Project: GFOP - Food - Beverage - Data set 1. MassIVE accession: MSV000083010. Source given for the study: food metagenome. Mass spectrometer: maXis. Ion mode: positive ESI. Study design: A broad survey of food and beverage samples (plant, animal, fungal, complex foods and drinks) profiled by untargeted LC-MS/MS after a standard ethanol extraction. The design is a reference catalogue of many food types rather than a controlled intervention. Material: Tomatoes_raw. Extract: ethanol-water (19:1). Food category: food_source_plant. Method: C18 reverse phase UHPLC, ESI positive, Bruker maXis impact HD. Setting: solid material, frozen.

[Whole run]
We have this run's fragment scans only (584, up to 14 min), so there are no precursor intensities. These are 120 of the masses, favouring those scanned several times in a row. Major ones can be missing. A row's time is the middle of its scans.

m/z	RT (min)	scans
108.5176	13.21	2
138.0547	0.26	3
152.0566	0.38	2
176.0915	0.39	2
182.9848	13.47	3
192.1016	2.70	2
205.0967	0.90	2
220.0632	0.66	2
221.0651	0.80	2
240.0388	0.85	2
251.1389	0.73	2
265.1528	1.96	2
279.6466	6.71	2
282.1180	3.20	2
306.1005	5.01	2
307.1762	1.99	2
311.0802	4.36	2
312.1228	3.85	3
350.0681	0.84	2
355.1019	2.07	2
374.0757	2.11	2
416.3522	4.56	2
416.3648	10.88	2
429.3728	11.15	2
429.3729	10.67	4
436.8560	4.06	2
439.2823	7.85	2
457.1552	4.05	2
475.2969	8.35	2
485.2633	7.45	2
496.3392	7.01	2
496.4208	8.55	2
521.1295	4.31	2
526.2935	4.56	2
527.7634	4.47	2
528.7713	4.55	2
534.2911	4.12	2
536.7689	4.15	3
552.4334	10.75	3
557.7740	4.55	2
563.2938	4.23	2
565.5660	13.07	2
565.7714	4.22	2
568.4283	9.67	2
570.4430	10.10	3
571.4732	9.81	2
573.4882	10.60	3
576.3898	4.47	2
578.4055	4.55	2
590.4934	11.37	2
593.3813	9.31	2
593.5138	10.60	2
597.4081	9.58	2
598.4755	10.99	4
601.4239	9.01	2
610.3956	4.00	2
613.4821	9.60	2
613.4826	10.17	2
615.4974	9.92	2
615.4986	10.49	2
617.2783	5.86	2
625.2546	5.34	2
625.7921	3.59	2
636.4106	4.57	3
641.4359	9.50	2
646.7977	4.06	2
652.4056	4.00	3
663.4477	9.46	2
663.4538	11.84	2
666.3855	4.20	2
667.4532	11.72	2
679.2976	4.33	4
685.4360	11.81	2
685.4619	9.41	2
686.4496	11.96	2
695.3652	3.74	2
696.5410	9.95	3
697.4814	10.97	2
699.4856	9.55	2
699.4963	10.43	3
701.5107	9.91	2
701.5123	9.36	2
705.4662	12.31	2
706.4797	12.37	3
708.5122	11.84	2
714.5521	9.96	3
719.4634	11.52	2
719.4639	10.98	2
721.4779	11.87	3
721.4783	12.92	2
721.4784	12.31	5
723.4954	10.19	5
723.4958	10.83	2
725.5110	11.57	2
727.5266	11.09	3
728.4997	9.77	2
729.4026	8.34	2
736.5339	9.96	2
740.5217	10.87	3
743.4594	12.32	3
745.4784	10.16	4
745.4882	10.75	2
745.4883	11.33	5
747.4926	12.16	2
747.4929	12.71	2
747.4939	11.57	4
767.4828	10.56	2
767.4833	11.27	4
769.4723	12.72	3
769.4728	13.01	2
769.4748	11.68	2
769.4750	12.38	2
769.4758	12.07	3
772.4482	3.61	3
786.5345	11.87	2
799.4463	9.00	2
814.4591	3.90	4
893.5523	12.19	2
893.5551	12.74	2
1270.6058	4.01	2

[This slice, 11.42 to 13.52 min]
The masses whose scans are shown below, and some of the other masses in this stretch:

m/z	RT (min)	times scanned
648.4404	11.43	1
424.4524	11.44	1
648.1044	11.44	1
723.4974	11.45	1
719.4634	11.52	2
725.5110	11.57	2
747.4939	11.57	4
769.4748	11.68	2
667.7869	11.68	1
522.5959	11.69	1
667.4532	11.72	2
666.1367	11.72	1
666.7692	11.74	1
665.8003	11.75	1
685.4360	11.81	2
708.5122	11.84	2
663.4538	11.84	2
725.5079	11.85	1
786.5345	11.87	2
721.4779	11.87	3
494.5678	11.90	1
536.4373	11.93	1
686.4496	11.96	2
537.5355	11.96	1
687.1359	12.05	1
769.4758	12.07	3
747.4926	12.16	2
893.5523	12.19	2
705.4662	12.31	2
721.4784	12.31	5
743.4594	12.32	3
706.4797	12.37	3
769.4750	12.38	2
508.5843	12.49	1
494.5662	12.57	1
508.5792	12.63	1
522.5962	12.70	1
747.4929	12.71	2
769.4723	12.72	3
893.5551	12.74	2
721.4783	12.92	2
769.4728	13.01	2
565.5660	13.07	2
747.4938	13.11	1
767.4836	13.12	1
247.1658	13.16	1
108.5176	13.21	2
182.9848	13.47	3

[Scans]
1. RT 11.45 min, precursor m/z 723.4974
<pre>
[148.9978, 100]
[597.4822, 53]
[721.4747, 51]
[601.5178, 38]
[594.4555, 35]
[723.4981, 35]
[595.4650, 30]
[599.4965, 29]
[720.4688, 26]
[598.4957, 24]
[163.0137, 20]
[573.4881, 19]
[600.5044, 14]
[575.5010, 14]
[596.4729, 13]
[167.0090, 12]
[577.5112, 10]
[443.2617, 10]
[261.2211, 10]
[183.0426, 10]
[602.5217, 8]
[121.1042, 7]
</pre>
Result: Tentatively 1-palmitoyl-2-linoleoyl-glycero-3-phosphoethanol, CCCCCC=CCC=CCCCCCCCC(=O)OC(COC(=O)CCCCCCCCCCCCCCC)COP(=O)(O)OCC or a related isomer (C39H73O8P, [M+Na]+). (p = 0.56).
Peak formulas, by exact mass: 723.4981 C39H73NaO8P+ (precursor); 601.5178 C37H70NaO4+; 573.4881 C37H65O4+; 261.2211 C18H29O+; 163.0137 C3H9NaO4P+; 148.9978 C2H7NaO4P+

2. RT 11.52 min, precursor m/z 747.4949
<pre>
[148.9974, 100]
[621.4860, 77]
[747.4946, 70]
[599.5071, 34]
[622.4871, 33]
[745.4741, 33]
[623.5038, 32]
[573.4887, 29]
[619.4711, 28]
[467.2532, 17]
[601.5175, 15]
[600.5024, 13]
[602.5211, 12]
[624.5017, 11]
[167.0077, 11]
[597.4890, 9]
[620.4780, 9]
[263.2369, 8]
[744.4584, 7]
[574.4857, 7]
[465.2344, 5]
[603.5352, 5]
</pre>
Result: C41H73NaO8P+; most likely C41H73O8P as [M+Na]+. No structure assigned. (p = 0.93). Likely class: Glycerophospholipids.
Peak formulas, by exact mass: 747.4946 C41H73NaO8P+ (precursor); 603.5352 C39H71O4+; 597.4890 C39H65O4+; 573.4887 C37H65O4+; 465.2344 C23H39NaO6P+; 263.2369 C18H31O+; 167.0077 C2H9NaO5P+; 148.9974 C2H7NaO4P+

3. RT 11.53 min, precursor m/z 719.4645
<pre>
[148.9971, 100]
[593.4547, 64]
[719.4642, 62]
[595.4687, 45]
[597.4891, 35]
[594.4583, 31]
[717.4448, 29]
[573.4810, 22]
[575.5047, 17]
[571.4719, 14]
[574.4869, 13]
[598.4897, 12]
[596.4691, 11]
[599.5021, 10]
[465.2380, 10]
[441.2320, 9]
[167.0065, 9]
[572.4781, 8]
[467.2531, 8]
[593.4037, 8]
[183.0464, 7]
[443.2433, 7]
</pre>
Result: C39H69NaO8P+; most likely C39H69O8P as [M+Na]+. No structure assigned. (p = 0.92). Likely class: Glycerophospholipids.
Peak formulas, by exact mass: 719.4642 C39H69NaO8P+ (precursor); 599.5021 C37H68NaO4+; 595.4687 C37H64NaO4+; 575.5047 C37H67O4+; 571.4719 C37H63O4+; 148.9971 C2H7NaO4P+

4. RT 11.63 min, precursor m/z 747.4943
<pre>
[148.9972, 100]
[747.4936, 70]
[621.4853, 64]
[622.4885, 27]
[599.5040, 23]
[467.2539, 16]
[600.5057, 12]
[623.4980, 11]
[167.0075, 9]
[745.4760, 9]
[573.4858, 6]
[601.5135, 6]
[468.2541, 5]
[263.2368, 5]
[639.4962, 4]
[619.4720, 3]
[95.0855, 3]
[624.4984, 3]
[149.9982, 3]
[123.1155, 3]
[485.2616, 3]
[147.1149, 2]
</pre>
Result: Tentatively CCCCCC=CCC=CCCCCCCCC(=O)OCC(COP(=O)(O)OCC)OC(=O)CCCCCCCC=CCC=CCCCCC or a related isomer (C41H73O8P, [M+Na]+). (p = 0.52).
Peak formulas, by exact mass: 747.4936 C41H73NaO8P+ (precursor); 623.4980 C39H68NaO4+; 601.5135 C37H70NaO4+; 599.5040 C39H67O4+; 263.2368 C18H31O+; 167.0075 C2H9NaO5P+; 148.9972 C2H7NaO4P+

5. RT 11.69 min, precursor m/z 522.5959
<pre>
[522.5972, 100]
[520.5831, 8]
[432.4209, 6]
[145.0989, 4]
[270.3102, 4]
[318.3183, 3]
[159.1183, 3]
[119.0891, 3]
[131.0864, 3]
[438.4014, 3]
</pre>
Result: Best ion formula, uncertain: C36H76N+.

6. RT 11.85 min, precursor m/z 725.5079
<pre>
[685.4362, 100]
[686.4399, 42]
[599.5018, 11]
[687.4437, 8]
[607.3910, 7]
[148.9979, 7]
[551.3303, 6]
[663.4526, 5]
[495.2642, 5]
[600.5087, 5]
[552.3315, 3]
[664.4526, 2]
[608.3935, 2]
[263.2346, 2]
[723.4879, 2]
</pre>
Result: Best ion formula, uncertain: C39H75NaO8P+. Much of the strong signal is not assigned to this ion.

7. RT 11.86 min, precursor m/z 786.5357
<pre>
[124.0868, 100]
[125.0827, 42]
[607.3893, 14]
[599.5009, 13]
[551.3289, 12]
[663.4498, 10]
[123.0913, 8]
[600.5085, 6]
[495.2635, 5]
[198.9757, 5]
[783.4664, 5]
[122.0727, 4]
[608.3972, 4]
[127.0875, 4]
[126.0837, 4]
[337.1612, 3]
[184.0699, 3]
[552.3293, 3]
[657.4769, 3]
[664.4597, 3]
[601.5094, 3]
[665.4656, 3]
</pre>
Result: Low-mass fragments fit 124.0868 C6H10N3+, 123.0913 C7H11N2+.

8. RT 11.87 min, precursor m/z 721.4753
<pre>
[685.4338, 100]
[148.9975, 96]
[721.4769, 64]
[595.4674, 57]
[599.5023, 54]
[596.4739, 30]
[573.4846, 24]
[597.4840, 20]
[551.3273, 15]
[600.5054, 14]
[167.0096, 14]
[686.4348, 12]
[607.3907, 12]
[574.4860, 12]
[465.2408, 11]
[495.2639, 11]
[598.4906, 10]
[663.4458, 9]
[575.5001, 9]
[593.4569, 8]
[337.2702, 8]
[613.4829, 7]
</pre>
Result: Best ion formula, uncertain: C39H71NaO8P+. (p = 0.80).
Peak formulas, by exact mass: 721.4769 C39H71NaO8P+ (precursor); 613.4829 C39H65O5+; 599.5023 C37H68NaO4+; 597.4840 C37H66NaO4+; 337.2702 C19H38NaO3+; 148.9975 C2H7NaO4P+

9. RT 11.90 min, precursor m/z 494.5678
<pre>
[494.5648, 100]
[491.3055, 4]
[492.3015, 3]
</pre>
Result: Best ion formula, uncertain: C34H72N+. This scan alone may not settle the call.

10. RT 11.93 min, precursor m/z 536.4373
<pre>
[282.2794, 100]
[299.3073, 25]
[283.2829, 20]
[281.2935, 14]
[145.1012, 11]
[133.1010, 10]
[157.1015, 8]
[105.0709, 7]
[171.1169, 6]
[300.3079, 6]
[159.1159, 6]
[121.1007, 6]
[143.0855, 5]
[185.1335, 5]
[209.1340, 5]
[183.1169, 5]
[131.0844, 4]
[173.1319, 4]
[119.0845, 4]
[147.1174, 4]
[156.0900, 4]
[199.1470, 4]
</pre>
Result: Low-mass fragments fit 171.1169 C13H15+, 159.1159 C12H15+, 157.1015 C12H13+, 145.1012 C11H13+, 143.0855 C11H11+, 133.1010 C10H13+, 121.1007 C9H13+.

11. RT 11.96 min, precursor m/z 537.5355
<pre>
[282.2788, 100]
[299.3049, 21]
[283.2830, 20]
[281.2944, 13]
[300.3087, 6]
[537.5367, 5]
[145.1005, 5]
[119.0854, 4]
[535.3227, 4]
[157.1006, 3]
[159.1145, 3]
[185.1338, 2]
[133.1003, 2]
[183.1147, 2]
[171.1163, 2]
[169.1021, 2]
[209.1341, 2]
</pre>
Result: Tentatively N-[2-(hexadecanoylamino)ethyl]hexadecanamide, CCCCCCCCCCCCCCCC(=O)NCCNC(=O)CCCCCCCCCCCCCCC or a related isomer (C34H68N2O2, [M+H]+). (p = 0.65).
Peak formulas, by exact mass: 537.5367 C34H69N2O2+ (precursor); 299.3049 C18H39N2O+; 282.2788 C18H36NO+; 281.2944 C18H37N2+; 145.1005 C11H13+; 119.0854 C9H11+

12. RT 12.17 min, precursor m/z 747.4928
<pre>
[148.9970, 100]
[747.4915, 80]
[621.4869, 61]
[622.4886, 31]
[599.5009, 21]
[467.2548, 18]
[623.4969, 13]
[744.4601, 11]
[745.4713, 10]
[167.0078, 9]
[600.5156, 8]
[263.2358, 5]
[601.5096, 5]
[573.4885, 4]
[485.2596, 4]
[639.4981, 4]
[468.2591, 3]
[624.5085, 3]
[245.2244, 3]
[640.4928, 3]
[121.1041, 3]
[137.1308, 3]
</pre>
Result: Tentatively CCCCCC=CCC=CCCCCCCCC(=O)OCC(COP(=O)(O)OCC)OC(=O)CCCCCCCC=CCC=CCCCCC or a related isomer (C41H73O8P, [M+Na]+). (p = 0.52).
Peak formulas, by exact mass: 747.4915 C41H73NaO8P+ (precursor); 623.4969 C39H68NaO4+; 573.4885 C37H65O4+; 263.2358 C18H31O+; 167.0078 C2H9NaO5P+; 148.9970 C2H7NaO4P+

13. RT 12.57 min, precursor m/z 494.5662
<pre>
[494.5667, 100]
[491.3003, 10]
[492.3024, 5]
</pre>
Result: Composition C34H72N+; not identified further. This scan alone may not settle the call.

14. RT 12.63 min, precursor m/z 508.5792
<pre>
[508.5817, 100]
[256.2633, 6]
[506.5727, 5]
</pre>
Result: Best ion formula, uncertain: C35H74N+. This scan alone may not settle the call.

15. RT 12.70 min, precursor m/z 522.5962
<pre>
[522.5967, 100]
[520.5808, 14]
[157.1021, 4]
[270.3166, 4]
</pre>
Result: Composition C36H76N+; not identified further.

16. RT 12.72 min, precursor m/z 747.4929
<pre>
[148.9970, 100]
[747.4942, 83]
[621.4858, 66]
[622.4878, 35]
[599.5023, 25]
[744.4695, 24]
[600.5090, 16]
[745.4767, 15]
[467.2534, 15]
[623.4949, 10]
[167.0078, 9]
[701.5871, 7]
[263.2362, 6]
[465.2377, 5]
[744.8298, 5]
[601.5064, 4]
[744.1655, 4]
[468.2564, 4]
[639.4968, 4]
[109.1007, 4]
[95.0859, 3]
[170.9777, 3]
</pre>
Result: Tentatively CCCCCC=CCC=CCCCCCCCC(=O)OCC(COP(=O)(O)OCC)OC(=O)CCCCCCCC=CCC=CCCCCC or a related isomer (C41H73O8P, [M+Na]+). (p = 0.51). Likely class: Glycerophospholipids.
Peak formulas, by exact mass: 747.4942 C41H73NaO8P+ (precursor); 263.2362 C18H31O+; 167.0078 C2H9NaO5P+; 148.9970 C2H7NaO4P+

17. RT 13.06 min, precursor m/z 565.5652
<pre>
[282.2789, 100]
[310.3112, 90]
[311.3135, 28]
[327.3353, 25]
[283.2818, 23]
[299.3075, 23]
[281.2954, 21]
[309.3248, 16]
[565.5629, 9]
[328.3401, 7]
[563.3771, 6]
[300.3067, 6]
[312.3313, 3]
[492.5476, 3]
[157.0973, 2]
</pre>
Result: Tentatively N-[2-(hexadecanoylamino)ethyl]octadecanamide, CCCCCCCCCCCCCCCCCC(=O)NCCNC(=O)CCCCCCCCCCCCCCC or a related isomer (C36H72N2O2, [M+H]+). (p = 0.64). Likely class: Fatty Acyls.
Peak formulas, by exact mass: 565.5629 C36H73N2O2+ (precursor); 327.3353 C20H43N2O+; 310.3112 C20H40NO+; 309.3248 C20H41N2+; 282.2789 C18H36NO+; 281.2954 C18H37N2+

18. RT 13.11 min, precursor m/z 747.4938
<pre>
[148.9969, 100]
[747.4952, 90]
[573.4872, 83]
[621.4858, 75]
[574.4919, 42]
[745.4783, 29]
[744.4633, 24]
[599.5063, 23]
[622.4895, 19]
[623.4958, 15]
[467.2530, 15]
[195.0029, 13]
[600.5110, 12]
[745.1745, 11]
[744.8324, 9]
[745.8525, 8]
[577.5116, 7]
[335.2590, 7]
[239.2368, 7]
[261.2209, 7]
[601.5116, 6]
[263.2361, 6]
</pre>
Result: CCCCCC=CCC=CCCCCCCCC(=O)OCC(COP(=O)(O)OCC)OC(=O)CCCCCCCC=CCC=CCCCCC or a close isomer (C41H73O8P, [M+Na]+). (p = 0.90). Likely class: Glycerophospholipids.
Chance of each structure for C41H73O8P [M+Na]+: CCCCCC=CCC=CCCCCCCCC(=O)OCC(COP(=O)(O)OCC)OC(=O)CCCCCCCC=CCC=CCCCCC: 0.17; CCCCCC=CCC=CCC=CCC=CCCCC(=O)OC(COC(=O)CCCCCCCCCCCCCCC)COP(=O)(O)OCC: 0.12; CCC=CCC=CCC=CCC=CCCC(=O)OC(COC(=O)CCCCCCCCCCCCCCCCCCC)COP(=O)(O)OCC: 0.06; not listed: 0.65
Peak formulas, by exact mass: 747.4952 C41H73NaO8P+ (precursor); 335.2590 C21H35O3+; 263.2361 C18H31O+; 261.2209 C18H29O+; 239.2368 C16H31O+; 195.0029 C3H9NaO6P+; 148.9969 C2H7NaO4P+

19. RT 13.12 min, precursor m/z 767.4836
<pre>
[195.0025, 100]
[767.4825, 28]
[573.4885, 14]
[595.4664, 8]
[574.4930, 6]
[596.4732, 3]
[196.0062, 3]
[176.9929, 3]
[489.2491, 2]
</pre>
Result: C40H73NaO10P+; most likely C40H73O10P as [M+Na]+. No structure assigned. (p = 0.97).
Peak formulas, by exact mass: 767.4825 C40H73NaO10P+ (precursor); 573.4885 C37H65O4+; 195.0025 C3H9NaO6P+

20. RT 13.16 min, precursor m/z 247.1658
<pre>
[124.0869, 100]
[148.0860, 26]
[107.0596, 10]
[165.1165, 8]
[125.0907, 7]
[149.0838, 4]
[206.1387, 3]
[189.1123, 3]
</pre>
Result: Best ion formula, uncertain: C12H19N6+. (p = 0.74).
Peak formulas, by exact mass: 148.0860 C8H10N3+ (loss of C4H9N3); 124.0869 C6H10N3+; 107.0596 C6H7N2+

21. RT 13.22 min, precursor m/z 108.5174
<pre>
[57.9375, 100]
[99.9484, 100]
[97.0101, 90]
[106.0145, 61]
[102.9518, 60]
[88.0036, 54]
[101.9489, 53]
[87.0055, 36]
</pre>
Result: Likely inorganic or metal-containing ion. This scan alone may not settle the call. (p = 0.78)

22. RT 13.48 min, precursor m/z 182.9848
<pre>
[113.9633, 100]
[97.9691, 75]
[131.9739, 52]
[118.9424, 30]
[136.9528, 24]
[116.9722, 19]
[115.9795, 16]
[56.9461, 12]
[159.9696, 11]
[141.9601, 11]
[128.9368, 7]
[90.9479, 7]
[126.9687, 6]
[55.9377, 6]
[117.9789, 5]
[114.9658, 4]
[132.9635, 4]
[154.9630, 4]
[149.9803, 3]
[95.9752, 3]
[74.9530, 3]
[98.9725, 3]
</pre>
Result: Likely inorganic or metal-containing ion. (p = 0.80)

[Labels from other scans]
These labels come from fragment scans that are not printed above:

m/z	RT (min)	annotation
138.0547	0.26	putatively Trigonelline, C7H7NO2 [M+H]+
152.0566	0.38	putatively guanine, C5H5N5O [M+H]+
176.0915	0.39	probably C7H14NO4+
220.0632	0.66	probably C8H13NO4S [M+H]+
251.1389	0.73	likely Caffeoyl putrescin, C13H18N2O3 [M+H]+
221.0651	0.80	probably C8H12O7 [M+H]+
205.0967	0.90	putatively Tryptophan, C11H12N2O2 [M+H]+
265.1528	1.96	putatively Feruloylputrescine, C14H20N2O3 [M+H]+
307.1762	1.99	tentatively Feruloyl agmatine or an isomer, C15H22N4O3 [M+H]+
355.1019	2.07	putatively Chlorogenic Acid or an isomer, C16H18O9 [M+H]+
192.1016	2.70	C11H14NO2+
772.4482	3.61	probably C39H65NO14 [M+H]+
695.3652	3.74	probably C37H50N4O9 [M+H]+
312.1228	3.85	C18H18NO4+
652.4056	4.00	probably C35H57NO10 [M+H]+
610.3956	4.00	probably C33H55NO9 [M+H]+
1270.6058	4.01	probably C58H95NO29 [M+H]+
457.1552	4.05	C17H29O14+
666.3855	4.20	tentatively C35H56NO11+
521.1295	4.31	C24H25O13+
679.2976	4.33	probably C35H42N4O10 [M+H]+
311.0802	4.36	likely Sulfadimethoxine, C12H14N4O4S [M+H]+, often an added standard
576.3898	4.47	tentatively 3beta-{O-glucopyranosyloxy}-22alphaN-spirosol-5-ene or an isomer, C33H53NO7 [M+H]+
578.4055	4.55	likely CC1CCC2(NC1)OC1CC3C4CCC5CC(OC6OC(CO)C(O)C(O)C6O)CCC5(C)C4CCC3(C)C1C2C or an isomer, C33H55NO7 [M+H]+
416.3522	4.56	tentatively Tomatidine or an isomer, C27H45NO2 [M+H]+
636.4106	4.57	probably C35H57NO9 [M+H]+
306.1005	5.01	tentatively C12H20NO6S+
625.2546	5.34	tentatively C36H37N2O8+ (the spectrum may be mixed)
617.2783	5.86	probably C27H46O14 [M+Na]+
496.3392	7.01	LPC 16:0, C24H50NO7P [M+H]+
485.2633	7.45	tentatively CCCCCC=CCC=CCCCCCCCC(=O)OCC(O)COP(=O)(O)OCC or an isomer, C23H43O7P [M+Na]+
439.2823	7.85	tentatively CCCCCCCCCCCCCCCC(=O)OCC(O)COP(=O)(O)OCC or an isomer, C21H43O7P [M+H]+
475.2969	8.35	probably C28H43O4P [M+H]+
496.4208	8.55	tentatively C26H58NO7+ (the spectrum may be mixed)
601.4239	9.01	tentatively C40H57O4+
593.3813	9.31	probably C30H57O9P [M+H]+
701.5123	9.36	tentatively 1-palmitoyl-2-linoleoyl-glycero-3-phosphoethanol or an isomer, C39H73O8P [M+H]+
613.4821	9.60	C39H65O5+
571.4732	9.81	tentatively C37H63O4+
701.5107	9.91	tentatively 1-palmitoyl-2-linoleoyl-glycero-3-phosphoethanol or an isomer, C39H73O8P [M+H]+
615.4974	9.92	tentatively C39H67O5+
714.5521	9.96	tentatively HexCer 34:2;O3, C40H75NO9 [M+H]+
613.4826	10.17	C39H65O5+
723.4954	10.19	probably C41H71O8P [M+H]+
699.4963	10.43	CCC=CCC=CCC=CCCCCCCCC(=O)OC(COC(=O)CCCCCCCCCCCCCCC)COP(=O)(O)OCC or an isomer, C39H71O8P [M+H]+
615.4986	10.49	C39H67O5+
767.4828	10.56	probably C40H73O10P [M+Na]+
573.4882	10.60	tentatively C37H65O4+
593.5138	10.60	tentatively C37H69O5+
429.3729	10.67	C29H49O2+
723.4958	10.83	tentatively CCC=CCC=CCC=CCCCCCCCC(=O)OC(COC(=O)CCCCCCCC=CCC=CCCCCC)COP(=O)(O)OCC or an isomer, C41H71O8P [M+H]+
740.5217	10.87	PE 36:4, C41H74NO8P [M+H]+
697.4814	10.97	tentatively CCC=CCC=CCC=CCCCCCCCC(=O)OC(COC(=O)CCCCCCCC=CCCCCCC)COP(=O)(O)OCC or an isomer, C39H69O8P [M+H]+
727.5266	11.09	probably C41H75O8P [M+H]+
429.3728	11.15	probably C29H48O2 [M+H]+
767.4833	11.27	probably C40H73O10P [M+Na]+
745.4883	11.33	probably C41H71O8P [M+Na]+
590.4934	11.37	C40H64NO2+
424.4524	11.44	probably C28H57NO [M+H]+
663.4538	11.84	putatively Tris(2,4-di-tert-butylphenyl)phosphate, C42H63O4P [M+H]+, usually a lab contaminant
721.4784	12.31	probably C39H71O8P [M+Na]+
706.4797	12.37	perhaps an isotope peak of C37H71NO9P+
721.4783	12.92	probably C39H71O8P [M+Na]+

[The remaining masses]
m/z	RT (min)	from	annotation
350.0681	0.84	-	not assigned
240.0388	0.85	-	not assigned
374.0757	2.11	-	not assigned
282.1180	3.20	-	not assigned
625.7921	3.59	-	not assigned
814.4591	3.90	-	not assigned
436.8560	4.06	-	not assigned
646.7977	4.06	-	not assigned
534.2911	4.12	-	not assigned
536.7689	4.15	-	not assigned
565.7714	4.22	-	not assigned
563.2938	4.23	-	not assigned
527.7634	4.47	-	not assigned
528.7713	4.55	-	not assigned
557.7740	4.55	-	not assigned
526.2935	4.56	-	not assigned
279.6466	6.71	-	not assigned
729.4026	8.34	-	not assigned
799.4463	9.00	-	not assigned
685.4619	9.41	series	probably an ethoxylated polymer, one of a series with steps of C2H4O
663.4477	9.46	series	probably an ethoxylated polymer, one of a series with steps of C2H4O
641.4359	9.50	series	probably an ethoxylated polymer, one of a series with steps of C2H4O
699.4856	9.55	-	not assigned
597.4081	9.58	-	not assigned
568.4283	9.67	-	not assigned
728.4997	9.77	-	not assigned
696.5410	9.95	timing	probably [M+H-H2O]+ of the molecule that gives 714.5521 (tentatively HexCer 34:2;O3)
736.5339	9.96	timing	probably [M+Na]+ of the molecule that gives 714.5521 (tentatively HexCer 34:2;O3)
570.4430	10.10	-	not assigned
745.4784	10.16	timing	probably [M+Na]+ of the molecule that gives 723.4954 (C41H71O8P)
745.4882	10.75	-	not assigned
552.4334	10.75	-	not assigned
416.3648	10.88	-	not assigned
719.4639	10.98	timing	probably [M+Na]+ of the molecule that gives 697.4814 (C39H69O8P)
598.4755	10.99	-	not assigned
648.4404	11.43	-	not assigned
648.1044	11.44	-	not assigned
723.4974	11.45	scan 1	tentatively 1-palmitoyl-2-linoleoyl-glycero-3-phosphoethanol or an isomer, C39H73O8P [M+Na]+
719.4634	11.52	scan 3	probably C39H69O8P [M+Na]+
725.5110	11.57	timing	probably [M+H]+ of the molecule that gives 747.4939 (C41H73O8P)
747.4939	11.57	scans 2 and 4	tentatively CCCCCC=CCC=CCCCCCCCC(=O)OCC(COP(=O)(O)OCC)OC(=O)CCCCCCCC=CCC=CCCCCC or an isomer, C41H73O8P [M+Na]+
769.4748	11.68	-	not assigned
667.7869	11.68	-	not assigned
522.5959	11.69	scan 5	tentatively C36H76N+
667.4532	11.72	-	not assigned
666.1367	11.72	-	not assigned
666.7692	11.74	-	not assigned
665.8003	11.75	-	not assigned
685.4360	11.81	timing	probably [M+Na]+ of the molecule that gives 663.4538 (putatively Tris(2,4-di-tert-butylphenyl)phosphate), usually a lab contaminant
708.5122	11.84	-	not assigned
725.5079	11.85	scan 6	tentatively C39H75NaO8P+ (the spectrum may be mixed)
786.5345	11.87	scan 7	not assigned
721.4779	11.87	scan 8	tentatively C39H71NaO8P+
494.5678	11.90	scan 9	tentatively C34H72N+
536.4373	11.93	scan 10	not assigned
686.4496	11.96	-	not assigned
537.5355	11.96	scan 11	tentatively N-[2-(hexadecanoylamino)ethyl]hexadecanamide or an isomer, C34H68N2O2 [M+H]+, usually a lab contaminant
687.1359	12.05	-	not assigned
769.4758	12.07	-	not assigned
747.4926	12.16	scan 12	tentatively CCCCCC=CCC=CCCCCCCCC(=O)OCC(COP(=O)(O)OCC)OC(=O)CCCCCCCC=CCC=CCCCCC or an isomer, C41H73O8P [M+Na]+
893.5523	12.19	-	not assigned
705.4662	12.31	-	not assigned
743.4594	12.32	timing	probably [M+2Na-H]+ of the molecule that gives 721.4784 (C39H71O8P)
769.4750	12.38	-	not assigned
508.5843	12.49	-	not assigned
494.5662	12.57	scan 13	probably C34H72N+
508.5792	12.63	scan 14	tentatively C35H74N+
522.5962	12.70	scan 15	probably C36H76N+
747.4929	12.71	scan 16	tentatively CCCCCC=CCC=CCCCCCCCC(=O)OCC(COP(=O)(O)OCC)OC(=O)CCCCCCCC=CCC=CCCCCC or an isomer, C41H73O8P [M+Na]+
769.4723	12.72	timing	probably [M+2Na-H]+ of the molecule that gives 747.4929 (C41H73O8P)
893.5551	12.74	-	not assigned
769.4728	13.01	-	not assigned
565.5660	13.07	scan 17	tentatively N-[2-(hexadecanoylamino)ethyl]octadecanamide or an isomer, C36H72N2O2 [M+H]+, usually a lab contaminant
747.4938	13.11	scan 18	CCCCCC=CCC=CCCCCCCCC(=O)OCC(COP(=O)(O)OCC)OC(=O)CCCCCCCC=CCC=CCCCCC or an isomer, C41H73O8P [M+Na]+
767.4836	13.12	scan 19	probably C40H73O10P [M+Na]+
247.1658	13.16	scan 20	tentatively C12H19N6+
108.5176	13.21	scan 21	probably an inorganic or metal-containing ion
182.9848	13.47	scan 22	probably an inorganic or metal-containing ion

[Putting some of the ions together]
- At 9.96 min, 3 masses probably come from one molecule, tentatively HexCer 34:2;O3 (C40H75NO9): 714.5521 [M+H]+, 736.5339 [M+Na]+ and 696.5410 [M+H-H2O]+.
- At 10.19 min, 2 masses probably come from one molecule, C41H71O8P: 723.4954 [M+H]+ and 745.4784 [M+Na]+.
- At 10.97 min, 2 masses probably come from one molecule, tentatively CCC=CCC=CCC=CCCCCCCCC(=O)OC(COC(=O)CCCCCCCC=CCCCCCC)COP(=O)(O)OCC or an isomer (C39H69O8P): 697.4814 [M+H]+ and 719.4639 [M+Na]+.
- At 11.57 min, 2 masses probably come from one molecule, tentatively CCCCCC=CCC=CCCCCCCCC(=O)OCC(COP(=O)(O)OCC)OC(=O)CCCCCCCC=CCC=CCCCCC or an isomer (C41H73O8P): 747.4939 [M+Na]+ and 725.5110 [M+H]+.
- At 11.84 min, 2 masses probably come from one molecule, putatively Tris(2,4-di-tert-butylphenyl)phosphate (C42H63O4P), usually a lab contaminant: 663.4538 [M+H]+ and 685.4360 [M+Na]+.
- At 12.31 min, 2 masses probably come from one molecule, C39H71O8P: 721.4784 [M+Na]+ and 743.4594 [M+2Na-H]+.
- At 12.71 min, 2 masses probably come from one molecule, tentatively CCCCCC=CCC=CCCCCCCCC(=O)OCC(COP(=O)(O)OCC)OC(=O)CCCCCCCC=CCC=CCCCCC or an isomer (C41H73O8P): 747.4929 [M+Na]+ and 769.4723 [M+2Na-H]+.